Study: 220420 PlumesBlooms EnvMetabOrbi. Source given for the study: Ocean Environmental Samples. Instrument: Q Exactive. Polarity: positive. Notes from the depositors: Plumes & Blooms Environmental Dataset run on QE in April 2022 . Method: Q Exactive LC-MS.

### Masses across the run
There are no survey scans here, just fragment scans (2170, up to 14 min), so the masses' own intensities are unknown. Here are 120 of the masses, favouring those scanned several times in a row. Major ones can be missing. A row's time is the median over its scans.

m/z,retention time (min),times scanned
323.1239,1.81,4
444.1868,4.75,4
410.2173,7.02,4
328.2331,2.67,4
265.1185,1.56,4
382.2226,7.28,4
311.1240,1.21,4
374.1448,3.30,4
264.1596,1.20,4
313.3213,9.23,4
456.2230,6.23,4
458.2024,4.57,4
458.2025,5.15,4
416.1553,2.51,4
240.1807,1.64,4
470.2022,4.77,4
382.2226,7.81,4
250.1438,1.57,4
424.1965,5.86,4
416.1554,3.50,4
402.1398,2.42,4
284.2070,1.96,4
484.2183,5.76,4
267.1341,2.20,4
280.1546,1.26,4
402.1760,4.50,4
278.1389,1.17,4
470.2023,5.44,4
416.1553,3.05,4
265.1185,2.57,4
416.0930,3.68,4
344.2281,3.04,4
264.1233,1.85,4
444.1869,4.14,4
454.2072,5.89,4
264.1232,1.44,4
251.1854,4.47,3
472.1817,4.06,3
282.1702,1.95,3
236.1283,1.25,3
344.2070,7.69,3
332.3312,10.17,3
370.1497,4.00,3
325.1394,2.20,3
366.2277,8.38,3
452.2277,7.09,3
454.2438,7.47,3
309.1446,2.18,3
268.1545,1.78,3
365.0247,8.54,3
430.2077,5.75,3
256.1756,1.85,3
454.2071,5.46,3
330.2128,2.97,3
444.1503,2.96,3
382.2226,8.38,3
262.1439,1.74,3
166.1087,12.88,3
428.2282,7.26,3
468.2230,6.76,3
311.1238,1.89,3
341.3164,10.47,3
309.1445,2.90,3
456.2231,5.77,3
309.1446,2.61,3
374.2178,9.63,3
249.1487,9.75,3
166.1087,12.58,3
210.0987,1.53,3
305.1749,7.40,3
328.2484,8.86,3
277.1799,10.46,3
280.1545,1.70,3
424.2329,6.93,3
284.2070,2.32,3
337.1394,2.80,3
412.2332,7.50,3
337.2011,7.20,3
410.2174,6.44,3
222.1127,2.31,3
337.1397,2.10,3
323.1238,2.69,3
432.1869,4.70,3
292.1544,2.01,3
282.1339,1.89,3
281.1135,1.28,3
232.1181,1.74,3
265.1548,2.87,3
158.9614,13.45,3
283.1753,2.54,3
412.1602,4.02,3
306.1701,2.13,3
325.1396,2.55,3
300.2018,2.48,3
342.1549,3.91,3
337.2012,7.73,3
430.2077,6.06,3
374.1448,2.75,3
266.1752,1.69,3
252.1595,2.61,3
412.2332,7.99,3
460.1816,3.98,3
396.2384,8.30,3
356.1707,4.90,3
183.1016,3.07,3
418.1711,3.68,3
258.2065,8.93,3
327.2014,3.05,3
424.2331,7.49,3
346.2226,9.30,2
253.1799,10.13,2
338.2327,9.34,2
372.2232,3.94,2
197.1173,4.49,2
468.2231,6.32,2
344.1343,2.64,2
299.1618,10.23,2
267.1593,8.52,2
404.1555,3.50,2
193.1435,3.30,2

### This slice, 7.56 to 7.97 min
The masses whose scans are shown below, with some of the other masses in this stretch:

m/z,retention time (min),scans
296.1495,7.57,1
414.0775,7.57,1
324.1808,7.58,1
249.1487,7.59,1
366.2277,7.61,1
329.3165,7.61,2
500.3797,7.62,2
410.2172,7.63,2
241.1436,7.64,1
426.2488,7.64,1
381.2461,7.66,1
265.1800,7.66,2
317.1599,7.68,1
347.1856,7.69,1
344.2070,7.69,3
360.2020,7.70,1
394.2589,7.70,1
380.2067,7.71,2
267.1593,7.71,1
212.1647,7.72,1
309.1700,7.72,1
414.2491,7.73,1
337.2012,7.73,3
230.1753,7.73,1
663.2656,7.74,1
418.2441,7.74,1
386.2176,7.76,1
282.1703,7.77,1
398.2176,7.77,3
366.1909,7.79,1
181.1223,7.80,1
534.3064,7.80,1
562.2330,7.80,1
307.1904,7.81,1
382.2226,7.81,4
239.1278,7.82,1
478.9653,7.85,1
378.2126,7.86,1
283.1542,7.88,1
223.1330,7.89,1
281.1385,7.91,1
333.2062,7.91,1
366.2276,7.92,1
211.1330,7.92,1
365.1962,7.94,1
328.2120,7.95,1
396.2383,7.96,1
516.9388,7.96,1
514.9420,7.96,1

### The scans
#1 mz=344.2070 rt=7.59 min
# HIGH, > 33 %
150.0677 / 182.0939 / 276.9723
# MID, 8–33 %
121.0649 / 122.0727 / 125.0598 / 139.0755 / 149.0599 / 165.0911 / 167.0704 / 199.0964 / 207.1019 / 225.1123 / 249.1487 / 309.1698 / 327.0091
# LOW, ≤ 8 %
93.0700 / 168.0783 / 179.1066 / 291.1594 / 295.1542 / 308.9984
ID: Likely formula C17H26O6 ([M+NH4]+, ion C17H30NO6+).
Annotated peaks: m/z 93.0700 C7H9+ | m/z 121.0649 C8H9O+ | m/z 125.0598 C7H9O2+ | m/z 139.0755 C8H11O2+ | m/z 149.0599 C9H9O2+ | m/z 150.0677 C9H10O2+• | m/z 165.0911 C10H13O2+ | m/z 167.0704 C9H11O3+ | m/z 179.1066 C11H15O2+ | m/z 182.0939 C10H14O3+• | m/z 199.0964 C10H15O4+ | m/z 225.1123 C12H17O4+ | m/z 249.1487 C15H21O3+ | m/z 291.1594 C17H23O4+ (2 H2O + NH3 lost) | m/z 295.1542 C16H23O5+ | m/z 309.1698 C17H25O5+ (H2O + NH3 lost)

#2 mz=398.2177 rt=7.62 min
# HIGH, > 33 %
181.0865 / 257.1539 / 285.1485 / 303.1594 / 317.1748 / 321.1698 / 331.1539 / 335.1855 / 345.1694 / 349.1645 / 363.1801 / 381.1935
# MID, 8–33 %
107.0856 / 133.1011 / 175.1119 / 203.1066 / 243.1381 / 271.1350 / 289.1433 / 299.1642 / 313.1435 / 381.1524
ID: Likely formula C20H28O7 ([M+NH4]+, ion C20H32NO7+).
Annotated peaks: m/z 107.0856 C8H11+ | m/z 133.1011 C10H13+ | m/z 175.1119 C12H15O+ | m/z 181.0865 C10H13O3+ | m/z 203.1066 C13H15O2+ | m/z 257.1539 C17H21O2+ | m/z 285.1485 C18H21O3+ | m/z 289.1433 C17H21O4+ | m/z 299.1642 C19H23O3+ | m/z 303.1594 C18H23O4+ | m/z 313.1435 C19H21O4+ | m/z 317.1748 C19H25O4+ | m/z 321.1698 C18H25O5+ (C2H7NO2 lost) | m/z 331.1539 C19H23O5+ | m/z 335.1855 C19H27O5+ (CH5NO2 lost) | m/z 345.1694 C20H25O5+ (2 H2O + NH3 lost) | m/z 349.1645 C19H25O6+ | m/z 363.1801 C20H27O6+ (H2O + NH3 lost)

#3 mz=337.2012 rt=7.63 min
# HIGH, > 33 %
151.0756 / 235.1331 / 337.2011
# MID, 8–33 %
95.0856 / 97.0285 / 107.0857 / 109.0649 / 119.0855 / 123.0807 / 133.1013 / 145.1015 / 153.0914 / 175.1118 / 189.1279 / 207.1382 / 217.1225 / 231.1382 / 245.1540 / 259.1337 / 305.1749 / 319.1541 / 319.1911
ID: Ion formula C19H29O5+; adduct and structure open.
Annotated peaks: m/z 95.0856 C7H11+ | m/z 97.0285 C5H5O2+ | m/z 107.0857 C8H11+ | m/z 109.0649 C7H9O+ | m/z 119.0855 C9H11+ | m/z 123.0807 C8H11O+ | m/z 133.1013 C10H13+ | m/z 145.1015 C11H13+ | m/z 151.0756 C9H11O2+ | m/z 153.0914 C9H13O2+ | m/z 175.1118 C12H15O+ | m/z 189.1279 C13H17O+ | m/z 207.1382 C13H19O2+ | m/z 217.1225 C14H17O2+ | m/z 231.1382 C15H19O2+ | m/z 235.1331 C14H19O3+ | m/z 245.1540 C16H21O2+ (C3H8O3 lost) | m/z 259.1337 C16H19O3+ | m/z 305.1749 C18H25O4+ (CH4O lost) | m/z 319.1911 C19H27O4+ (H2O lost) | m/z 337.2011 C19H29O5+ precursor

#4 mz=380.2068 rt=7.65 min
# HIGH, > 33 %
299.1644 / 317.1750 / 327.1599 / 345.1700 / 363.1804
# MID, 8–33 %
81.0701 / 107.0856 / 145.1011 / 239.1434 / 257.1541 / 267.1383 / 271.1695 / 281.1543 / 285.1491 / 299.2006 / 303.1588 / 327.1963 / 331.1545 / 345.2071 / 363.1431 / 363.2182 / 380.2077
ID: Likely formula C20H26O6 ([M+NH4]+, ion C20H30NO6+).
Annotated peaks: m/z 81.0701 C6H9+ | m/z 107.0856 C8H11+ | m/z 145.1011 C11H13+ | m/z 239.1434 C17H19O+ | m/z 257.1541 C17H21O2+ | m/z 267.1383 C18H19O2+ | m/z 271.1695 C18H23O2+ | m/z 281.1543 C19H21O2+ | m/z 285.1491 C18H21O3+ | m/z 299.1644 C19H23O3+ | m/z 303.1588 C18H23O4+ (C2H7NO2 lost) | m/z 317.1750 C19H25O4+ (CH5NO2 lost) | m/z 327.1599 C20H23O4+ (2 H2O + NH3 lost) | m/z 331.1545 C19H23O5+ | m/z 345.1700 C20H25O5+ (H2O + NH3 lost) | m/z 363.1804 C20H27O6+ (NH3 lost) | m/z 380.2077 C20H30NO6+ precursor

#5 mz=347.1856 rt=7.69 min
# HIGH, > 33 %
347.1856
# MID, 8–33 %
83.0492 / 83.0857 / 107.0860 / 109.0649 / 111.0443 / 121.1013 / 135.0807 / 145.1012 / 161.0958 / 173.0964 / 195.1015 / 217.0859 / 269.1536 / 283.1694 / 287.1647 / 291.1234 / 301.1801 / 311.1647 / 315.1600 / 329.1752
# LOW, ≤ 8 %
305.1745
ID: Ion formula C20H27O5+; adduct and structure open.
Annotated peaks: m/z 83.0492 C5H7O+ | m/z 83.0857 C6H11+ | m/z 107.0860 C8H11+ | m/z 109.0649 C7H9O+ | m/z 111.0443 C6H7O2+ | m/z 121.1013 C9H13+ | m/z 135.0807 C9H11O+ | m/z 145.1012 C11H13+ | m/z 161.0958 C11H13O+ | m/z 173.0964 C12H13O+ | m/z 195.1015 C11H15O3+ | m/z 217.0859 C13H13O3+ | m/z 269.1536 C18H21O2+ (C2H6O3 lost) | m/z 283.1694 C19H23O2+ (CH2O2 + H2O lost) | m/z 287.1647 C18H23O3+ (C2H4O2 lost) | m/z 291.1234 C16H19O5+ (C4H8 lost) | m/z 301.1801 C19H25O3+ (CH2O2 lost) | m/z 305.1745 C18H25O4+ (C2H2O lost) | m/z 311.1647 C20H23O3+ (2 H2O lost) | m/z 315.1600 C19H23O4+ (CH4O lost) | m/z 329.1752 C20H25O4+ (H2O lost) | m/z 347.1856 C20H27O5+ precursor

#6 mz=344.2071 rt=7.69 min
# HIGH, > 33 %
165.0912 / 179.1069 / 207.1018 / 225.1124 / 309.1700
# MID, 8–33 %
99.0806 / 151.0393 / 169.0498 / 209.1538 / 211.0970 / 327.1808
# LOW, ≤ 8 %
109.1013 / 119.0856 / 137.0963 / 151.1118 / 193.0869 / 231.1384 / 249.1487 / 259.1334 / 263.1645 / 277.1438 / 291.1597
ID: Likely formula C17H26O6 ([M+NH4]+, ion C17H30NO6+).
Annotated peaks: m/z 99.0806 C6H11O+ | m/z 109.1013 C8H13+ | m/z 119.0856 C9H11+ | m/z 137.0963 C9H13O+ | m/z 151.0393 C8H7O3+ | m/z 165.0912 C10H13O2+ | m/z 169.0498 C8H9O4+ | m/z 179.1069 C11H15O2+ | m/z 209.1538 C13H21O2+ | m/z 211.0970 C11H15O4+ | m/z 225.1124 C12H17O4+ | m/z 231.1384 C15H19O2+ | m/z 249.1487 C15H21O3+ | m/z 263.1645 C16H23O3+ | m/z 277.1438 C16H21O4+ | m/z 291.1597 C17H23O4+ (2 H2O + NH3 lost) | m/z 309.1700 C17H25O5+ (H2O + NH3 lost) | m/z 327.1808 C17H27O6+ (NH3 lost)

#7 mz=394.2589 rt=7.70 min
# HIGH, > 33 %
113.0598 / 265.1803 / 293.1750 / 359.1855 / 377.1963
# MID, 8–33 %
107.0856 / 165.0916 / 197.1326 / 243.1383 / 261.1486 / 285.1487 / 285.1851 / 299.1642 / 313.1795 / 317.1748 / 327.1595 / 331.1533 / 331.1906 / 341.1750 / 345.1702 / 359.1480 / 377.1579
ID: Likely formula C22H32O5 ([M+NH4]+, ion C22H36NO5+).
Annotated peaks: m/z 107.0856 C8H11+ | m/z 113.0598 C6H9O2+ | m/z 165.0916 C10H13O2+ | m/z 197.1326 C15H17+ | m/z 261.1486 C16H21O3+ | m/z 265.1803 C16H25O3+ | m/z 285.1851 C19H25O2+ | m/z 293.1750 C17H25O4+ | m/z 299.1642 C19H23O3+ | m/z 313.1795 C20H25O3+ | m/z 317.1748 C19H25O4+ | m/z 331.1906 C20H27O4+

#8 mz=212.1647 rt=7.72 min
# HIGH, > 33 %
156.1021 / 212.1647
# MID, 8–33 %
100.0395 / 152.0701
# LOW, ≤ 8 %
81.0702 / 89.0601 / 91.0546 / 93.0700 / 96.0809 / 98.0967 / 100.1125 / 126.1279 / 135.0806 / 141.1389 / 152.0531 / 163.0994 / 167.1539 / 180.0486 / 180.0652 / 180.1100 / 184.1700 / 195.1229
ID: Likely formula C12H21NO2 ([M+H]+, ion C12H22NO2+).
Annotated peaks: m/z 91.0546 C7H7+ | m/z 96.0809 C6H10N+ | m/z 100.0395 C4H6NO2+ | m/z 126.1279 C8H16N+ (C4H6O2 lost) | m/z 156.1021 C8H14NO2+ (C4H8 lost) | m/z 184.1700 C11H22NO+ (CO lost) | m/z 212.1647 C12H22NO2+ precursor

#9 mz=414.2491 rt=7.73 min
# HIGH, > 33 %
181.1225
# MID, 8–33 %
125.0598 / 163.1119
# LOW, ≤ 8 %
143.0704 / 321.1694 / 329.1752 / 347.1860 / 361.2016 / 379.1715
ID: Likely formula C21H32O7 ([M+NH4]+, ion C21H36NO7+).
Annotated peaks: m/z 125.0598 C7H9O2+ | m/z 163.1119 C11H15O+ | m/z 181.1225 C11H17O2+

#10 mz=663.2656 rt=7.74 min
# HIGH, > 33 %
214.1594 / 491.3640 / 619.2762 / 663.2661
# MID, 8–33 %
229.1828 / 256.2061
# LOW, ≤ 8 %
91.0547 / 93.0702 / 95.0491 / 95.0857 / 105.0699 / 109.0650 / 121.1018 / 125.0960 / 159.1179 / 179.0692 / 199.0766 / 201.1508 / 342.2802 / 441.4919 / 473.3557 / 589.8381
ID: Mass differences fit CO2 to 619.2762. Small ions: 95.0857 C7H11+, 95.0491 C6H7O+.

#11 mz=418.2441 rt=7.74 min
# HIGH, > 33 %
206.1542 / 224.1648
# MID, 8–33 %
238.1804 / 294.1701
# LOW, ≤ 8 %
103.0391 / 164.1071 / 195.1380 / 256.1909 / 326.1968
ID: Tentative composition C20H36NO8+.
Annotated peaks: m/z 103.0391 C4H7O3+ | m/z 164.1071 C10H14NO+ | m/z 195.1380 C12H19O2+ | m/z 206.1542 C13H20NO+ | m/z 224.1648 C13H22NO2+ | m/z 238.1804 C14H24NO2+ | m/z 326.1968 C17H28NO5+ (C3H8O3 lost)

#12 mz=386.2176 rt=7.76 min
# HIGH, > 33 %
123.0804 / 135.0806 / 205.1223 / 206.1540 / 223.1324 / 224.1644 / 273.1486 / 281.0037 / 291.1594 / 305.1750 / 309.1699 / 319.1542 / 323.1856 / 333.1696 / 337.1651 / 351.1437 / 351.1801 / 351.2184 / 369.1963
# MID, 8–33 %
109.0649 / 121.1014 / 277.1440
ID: Likely formula C19H31NO7 ([M+H]+, ion C19H32NO7+).
Annotated peaks: m/z 109.0649 C7H9O+ | m/z 121.1014 C9H13+ | m/z 123.0804 C8H11O+ | m/z 135.0806 C9H11O+ | m/z 205.1223 C13H17O2+ | m/z 206.1540 C13H20NO+ | m/z 223.1324 C13H19O3+ | m/z 224.1644 C13H22NO2+ | m/z 273.1486 C17H21O3+ | m/z 277.1440 C16H21O4+ | m/z 291.1594 C17H23O4+ | m/z 305.1750 C18H25O4+ | m/z 309.1699 C17H25O5+ (C2H7NO2 lost) | m/z 319.1542 C18H23O5+ | m/z 323.1856 C18H27O5+ (CH5NO2 lost) | m/z 333.1696 C19H25O5+ (2 H2O + NH3 lost) | m/z 337.1651 C18H25O6+ | m/z 351.1801 C19H27O6+ (H2O + NH3 lost)

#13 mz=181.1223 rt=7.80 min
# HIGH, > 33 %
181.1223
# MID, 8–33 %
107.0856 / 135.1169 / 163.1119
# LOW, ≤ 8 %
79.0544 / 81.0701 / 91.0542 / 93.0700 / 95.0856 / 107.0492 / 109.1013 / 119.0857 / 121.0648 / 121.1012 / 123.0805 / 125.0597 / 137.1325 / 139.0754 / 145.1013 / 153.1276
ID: Putatively Dihydroactinidiolide (C11H16O2, [M+H]+): C1=C2C(C)(C)CCCC2(C)OC1=O. Compound class: Benzofurans.
Annotated peaks: m/z 79.0544 C6H7+ | m/z 81.0701 C6H9+ | m/z 91.0542 C7H7+ (C4H10O2 lost) | m/z 93.0700 C7H9+ (C4H8O2 lost) | m/z 95.0856 C7H11+ (C4H6O2 lost) | m/z 107.0492 C7H7O+ (C4H10O lost) | m/z 107.0856 C8H11+ (C3H6O2 lost) | m/z 109.1013 C8H13+ (C3H4O2 lost) | m/z 119.0857 C9H11+ (C2H6O2 lost) | m/z 121.0648 C8H9O+ (C3H8O lost) | m/z 121.1012 C9H13+ (C2H4O2 lost) | m/z 123.0805 C8H11O+ (C3H6O lost) | m/z 125.0597 C7H9O2+ (C4H8 lost) | m/z 135.1169 C10H15+ (CH2O2 lost) | m/z 137.1325 C10H17+ (CO2 lost) | m/z 139.0754 C8H11O2+ (C3H6 lost) | m/z 145.1013 C11H13+ (2 H2O lost) | m/z 153.1276 C10H17O+ (CO lost) | m/z 163.1119 C11H15O+ (H2O lost) | m/z 181.1223 C11H17O2+ precursor

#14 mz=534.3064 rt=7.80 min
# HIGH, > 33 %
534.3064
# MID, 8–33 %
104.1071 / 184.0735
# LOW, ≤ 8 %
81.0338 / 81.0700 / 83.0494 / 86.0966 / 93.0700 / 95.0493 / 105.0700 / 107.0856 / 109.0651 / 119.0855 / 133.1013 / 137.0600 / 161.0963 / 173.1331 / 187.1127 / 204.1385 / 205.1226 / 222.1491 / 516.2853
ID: Candidate ion formulas, none certain: C29H44NO8+ 0.84. Assuming C29H44NO8+: fragments: 222.1491 C13H20NO2+, 205.1226 C13H17O2+, 204.1385 C13H18NO+, 187.1127 C13H15O+, 173.1331 C13H17+, 161.0963 C11H13O+, 137.0600 C8H9O2+, 133.1013 C10H13+, 119.0855 C9H11+, 109.0651 C7H9O+, 107.0856 C8H11+, 105.0700 C8H9+, 95.0493 C6H7O+, 93.0700 C7H9+, 83.0494 C5H7O+, 81.0700 C6H9+, 81.0338 C5H5O+.

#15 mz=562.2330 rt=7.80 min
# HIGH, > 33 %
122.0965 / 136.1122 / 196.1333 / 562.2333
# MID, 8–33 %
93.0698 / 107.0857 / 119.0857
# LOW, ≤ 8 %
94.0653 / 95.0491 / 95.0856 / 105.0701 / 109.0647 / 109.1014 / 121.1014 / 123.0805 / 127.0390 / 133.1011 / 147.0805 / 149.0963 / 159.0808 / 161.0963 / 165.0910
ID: Small ions: 149.0963 C10H13O+, 136.1122 C9H14N+, 133.1011 C10H13+, 127.0390 C6H7O3+, 122.0965 C8H12N+, 121.1014 C9H13+, 119.0857 C9H11+, 109.1014 C8H13+, 109.0647 C7H9O+, 107.0857 C8H11+, 105.0701 C8H9+, 95.0856 C7H11+, 95.0491 C6H7O+, 94.0653 C6H8N+, 93.0698 C7H9+. Candidate ion formulas, none certain: C21H40NO16+ 0.29.

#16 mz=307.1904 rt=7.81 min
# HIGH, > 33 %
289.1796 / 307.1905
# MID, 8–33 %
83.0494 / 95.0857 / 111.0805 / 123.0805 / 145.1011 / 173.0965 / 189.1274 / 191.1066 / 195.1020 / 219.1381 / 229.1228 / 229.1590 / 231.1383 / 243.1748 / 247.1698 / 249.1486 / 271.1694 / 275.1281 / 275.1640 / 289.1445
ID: Ion formula C18H27O4+; adduct and structure open.
Annotated peaks: m/z 83.0494 C5H7O+ | m/z 95.0857 C7H11+ | m/z 111.0805 C7H11O+ | m/z 123.0805 C8H11O+ | m/z 145.1011 C11H13+ | m/z 173.0965 C12H13O+ | m/z 189.1274 C13H17O+ | m/z 191.1066 C12H15O2+ | m/z 195.1020 C11H15O3+ | m/z 219.1381 C14H19O2+ (C4H8O2 lost) | m/z 229.1228 C15H17O2+ | m/z 229.1590 C16H21O+ (C2H6O3 lost) | m/z 231.1383 C15H19O2+ (C3H8O2 lost) | m/z 243.1748 C17H23O+ (CH2O2 + H2O lost) | m/z 247.1698 C16H23O2+ (C2H4O2 lost) | m/z 249.1486 C15H21O3+ (C3H6O lost) | m/z 271.1694 C18H23O2+ (2 H2O lost) | m/z 275.1640 C17H23O3+ (CH4O lost) | m/z 289.1796 C18H25O3+ (H2O lost) | m/z 307.1905 C18H27O4+ precursor

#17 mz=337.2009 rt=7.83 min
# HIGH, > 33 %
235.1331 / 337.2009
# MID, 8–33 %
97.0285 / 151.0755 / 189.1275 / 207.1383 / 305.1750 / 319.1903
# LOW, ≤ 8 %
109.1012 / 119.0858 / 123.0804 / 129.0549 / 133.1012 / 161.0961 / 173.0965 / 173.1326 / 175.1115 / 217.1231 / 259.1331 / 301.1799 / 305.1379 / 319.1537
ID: Ion formula C19H29O5+; adduct and structure open.
Annotated peaks: m/z 97.0285 C5H5O2+ | m/z 109.1012 C8H13+ | m/z 119.0858 C9H11+ | m/z 123.0804 C8H11O+ | m/z 129.0549 C6H9O3+ | m/z 133.1012 C10H13+ | m/z 151.0755 C9H11O2+ | m/z 161.0961 C11H13O+ | m/z 173.0965 C12H13O+ | m/z 173.1326 C13H17+ | m/z 175.1115 C12H15O+ | m/z 189.1275 C13H17O+ | m/z 207.1383 C13H19O2+ | m/z 217.1231 C14H17O2+ | m/z 235.1331 C14H19O3+ | m/z 259.1331 C16H19O3+ | m/z 301.1799 C19H25O3+ (2 H2O lost) | m/z 305.1750 C18H25O4+ (CH4O lost) | m/z 319.1903 C19H27O4+ (H2O lost) | m/z 337.2009 C19H29O5+ precursor

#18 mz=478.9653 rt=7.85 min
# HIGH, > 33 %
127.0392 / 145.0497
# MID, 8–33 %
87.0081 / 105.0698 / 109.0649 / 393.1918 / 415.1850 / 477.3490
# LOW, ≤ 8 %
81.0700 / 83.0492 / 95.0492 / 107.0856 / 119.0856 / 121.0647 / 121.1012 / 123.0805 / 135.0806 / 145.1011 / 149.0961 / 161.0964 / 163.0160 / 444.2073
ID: Small ions: 149.0961 C10H13O+, 145.1011 C11H13+, 145.0497 C6H9O4+, 135.0806 C9H11O+, 127.0392 C6H7O3+, 123.0805 C8H11O+, 121.1012 C9H13+, 121.0647 C8H9O+, 119.0856 C9H11+, 109.0649 C7H9O+, 107.0856 C8H11+, 105.0698 C8H9+, 95.0492 C6H7O+, 87.0081 C3H3O3+, 83.0492 C5H7O+, 81.0700 C6H9+.

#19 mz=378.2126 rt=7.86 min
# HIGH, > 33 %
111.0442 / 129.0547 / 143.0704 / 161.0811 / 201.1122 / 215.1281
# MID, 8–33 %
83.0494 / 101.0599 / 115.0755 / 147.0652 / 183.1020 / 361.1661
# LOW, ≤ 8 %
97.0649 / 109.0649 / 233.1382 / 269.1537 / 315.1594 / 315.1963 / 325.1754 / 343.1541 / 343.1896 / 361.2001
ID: Likely formula C17H28O8 ([M+NH4]+, ion C17H32NO8+). Class: Carboxylic acids and derivatives.
Chance of each structure for C17H28O8 [M+NH4]+: COC(=O)CCCCC(=O)OCCCCOC(=O)CCCCC(=O)O (in silico), p=0.07 | O=C(O)CCCCCC(=O)OCCCCOC(=O)CCCCC(=O)O (in silico), p=0.04 | something else, p=0.89
Annotated peaks: m/z 83.0494 C5H7O+ | m/z 97.0649 C6H9O+ | m/z 101.0599 C5H9O2+ | m/z 111.0442 C6H7O2+ | m/z 115.0755 C6H11O2+ | m/z 129.0547 C6H9O3+ | m/z 143.0704 C7H11O3+ | m/z 147.0652 C6H11O4+ | m/z 161.0811 C7H13O4+ | m/z 183.1020 C10H15O3+ | m/z 201.1122 C10H17O4+ | m/z 215.1281 C11H19O4+ | m/z 233.1382 C11H21O5+

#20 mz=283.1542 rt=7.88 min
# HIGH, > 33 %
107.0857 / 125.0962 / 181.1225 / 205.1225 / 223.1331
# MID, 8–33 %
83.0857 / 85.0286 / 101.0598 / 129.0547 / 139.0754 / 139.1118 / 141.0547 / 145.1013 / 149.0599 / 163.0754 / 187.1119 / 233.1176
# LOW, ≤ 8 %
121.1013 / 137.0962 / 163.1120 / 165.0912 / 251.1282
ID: Ion formula C15H23O5+; adduct and structure open.
Annotated peaks: m/z 83.0857 C6H11+ | m/z 85.0286 C4H5O2+ | m/z 101.0598 C5H9O2+ | m/z 107.0857 C8H11+ | m/z 121.1013 C9H13+ | m/z 125.0962 C8H13O+ | m/z 129.0547 C6H9O3+ | m/z 137.0962 C9H13O+ | m/z 139.0754 C8H11O2+ | m/z 139.1118 C9H15O+ | m/z 141.0547 C7H9O3+ | m/z 145.1013 C11H13+ | m/z 149.0599 C9H9O2+ | m/z 163.0754 C10H11O2+ | m/z 163.1120 C11H15O+ | m/z 165.0912 C10H13O2+ | m/z 181.1225 C11H17O2+ | m/z 187.1119 C13H15O+ | m/z 205.1225 C13H17O2+ (C2H6O3 lost) | m/z 223.1331 C13H19O3+ (C2H4O2 lost) | m/z 233.1176 C14H17O3+ | m/z 251.1282 C14H19O4+ (CH4O lost)

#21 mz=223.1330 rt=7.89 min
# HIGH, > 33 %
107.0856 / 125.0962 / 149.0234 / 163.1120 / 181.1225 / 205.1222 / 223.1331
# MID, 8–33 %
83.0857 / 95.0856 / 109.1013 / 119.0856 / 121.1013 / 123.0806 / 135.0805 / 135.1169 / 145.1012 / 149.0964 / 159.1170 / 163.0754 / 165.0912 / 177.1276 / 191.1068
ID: Ion formula C13H19O3+; adduct and structure open.
Annotated peaks: m/z 83.0857 C6H11+ | m/z 95.0856 C7H11+ | m/z 107.0856 C8H11+ | m/z 109.1013 C8H13+ | m/z 119.0856 C9H11+ | m/z 121.1013 C9H13+ | m/z 123.0806 C8H11O+ | m/z 125.0962 C8H13O+ (C5H6O2 lost) | m/z 135.0805 C9H11O+ (C4H8O2 lost) | m/z 135.1169 C10H15+ (C3H4O3 lost) | m/z 145.1012 C11H13+ (C2H6O3 lost) | m/z 149.0964 C10H13O+ (C3H6O2 lost) | m/z 159.1170 C12H15+ (CH2O2 + H2O lost) | m/z 163.0754 C10H11O2+ (C3H8O lost) | m/z 163.1120 C11H15O+ (C2H4O2 lost) | m/z 165.0912 C10H13O2+ (C3H6O lost) | m/z 177.1276 C12H17O+ (CH2O2 lost) | m/z 181.1225 C11H17O2+ (C2H2O lost) | m/z 191.1068 C12H15O2+ (CH4O lost) | m/z 205.1222 C13H17O2+ (H2O lost) | m/z 223.1331 C13H19O3+ precursor

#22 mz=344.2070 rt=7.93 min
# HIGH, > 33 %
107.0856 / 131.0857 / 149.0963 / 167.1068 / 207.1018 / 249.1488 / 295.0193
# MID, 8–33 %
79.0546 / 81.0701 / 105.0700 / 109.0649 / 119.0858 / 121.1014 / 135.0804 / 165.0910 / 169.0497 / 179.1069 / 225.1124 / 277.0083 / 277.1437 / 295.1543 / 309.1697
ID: Likely formula C17H26O6 ([M+NH4]+, ion C17H30NO6+).
Annotated peaks: m/z 79.0546 C6H7+ | m/z 81.0701 C6H9+ | m/z 105.0700 C8H9+ | m/z 107.0856 C8H11+ | m/z 109.0649 C7H9O+ | m/z 119.0858 C9H11+ | m/z 121.1014 C9H13+ | m/z 131.0857 C10H11+ | m/z 135.0804 C9H11O+ | m/z 149.0963 C10H13O+ | m/z 165.0910 C10H13O2+ | m/z 167.1068 C10H15O2+ | m/z 169.0497 C8H9O4+ | m/z 179.1069 C11H15O2+ | m/z 225.1124 C12H17O4+ | m/z 249.1488 C15H21O3+ | m/z 277.1437 C16H21O4+ | m/z 295.1543 C16H23O5+ | m/z 309.1697 C17H25O5+ (H2O + NH3 lost)

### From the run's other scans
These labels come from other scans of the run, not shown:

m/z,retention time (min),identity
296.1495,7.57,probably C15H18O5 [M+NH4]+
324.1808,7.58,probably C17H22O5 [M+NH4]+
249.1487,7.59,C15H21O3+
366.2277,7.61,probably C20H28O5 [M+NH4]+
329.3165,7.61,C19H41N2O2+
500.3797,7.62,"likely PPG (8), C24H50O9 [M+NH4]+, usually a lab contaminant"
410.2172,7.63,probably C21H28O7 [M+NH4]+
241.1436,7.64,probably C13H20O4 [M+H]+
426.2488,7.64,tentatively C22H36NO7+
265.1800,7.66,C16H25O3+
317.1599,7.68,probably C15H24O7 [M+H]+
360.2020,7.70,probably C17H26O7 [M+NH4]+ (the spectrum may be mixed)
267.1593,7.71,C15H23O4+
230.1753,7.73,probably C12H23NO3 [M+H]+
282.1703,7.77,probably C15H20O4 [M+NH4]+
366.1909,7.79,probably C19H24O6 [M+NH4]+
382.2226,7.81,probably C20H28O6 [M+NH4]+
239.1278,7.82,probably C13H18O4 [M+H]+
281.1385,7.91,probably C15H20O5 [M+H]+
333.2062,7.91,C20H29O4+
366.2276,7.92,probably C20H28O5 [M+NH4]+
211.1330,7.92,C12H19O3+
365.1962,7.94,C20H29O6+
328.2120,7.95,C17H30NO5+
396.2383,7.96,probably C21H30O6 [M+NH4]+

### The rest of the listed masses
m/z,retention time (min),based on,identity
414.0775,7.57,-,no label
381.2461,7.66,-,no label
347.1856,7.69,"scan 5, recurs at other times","C20H27O5+ (perhaps background, or a peak's tail)"
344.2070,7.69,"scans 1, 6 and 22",probably C17H26O6 [M+NH4]+
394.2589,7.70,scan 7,probably C22H32O5 [M+NH4]+
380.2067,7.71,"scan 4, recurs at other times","probably C20H26O6 [M+NH4]+ (perhaps background, or a peak's tail)"
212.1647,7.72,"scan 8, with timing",probably [M+H-H2O]+ of the molecule that gives 230.1753 (C12H23NO3)
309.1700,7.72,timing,probably [M+H-H2O]+ of the molecule that gives 344.2070 (C17H26O6)
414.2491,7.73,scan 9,probably C21H32O7 [M+NH4]+
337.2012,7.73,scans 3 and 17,C19H29O5+
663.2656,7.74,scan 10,no label
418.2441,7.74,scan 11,tentatively C20H36NO8+
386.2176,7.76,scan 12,probably C19H31NO7 [M+H]+
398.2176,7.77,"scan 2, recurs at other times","probably C20H28O7 [M+NH4]+ (perhaps background, or a peak's tail)"
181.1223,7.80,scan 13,"putatively Dihydroactinidiolide, C11H16O2 [M+H]+"
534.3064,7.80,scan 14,no label
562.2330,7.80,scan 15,no label
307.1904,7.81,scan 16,C18H27O4+
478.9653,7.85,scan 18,no label
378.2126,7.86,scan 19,probably C17H28O8 [M+NH4]+
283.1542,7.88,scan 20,C15H23O5+
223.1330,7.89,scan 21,C13H19O3+
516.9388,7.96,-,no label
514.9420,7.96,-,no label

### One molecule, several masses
- At 7.69 min, 2 masses probably come from one molecule, C17H26O6: 344.2070 [M+NH4]+ and 309.1700 [M+H-H2O]+.
- At 7.73 min, 2 masses probably come from one molecule, C12H23NO3: 230.1753 [M+H]+ and 212.1647 [M+H-H2O]+.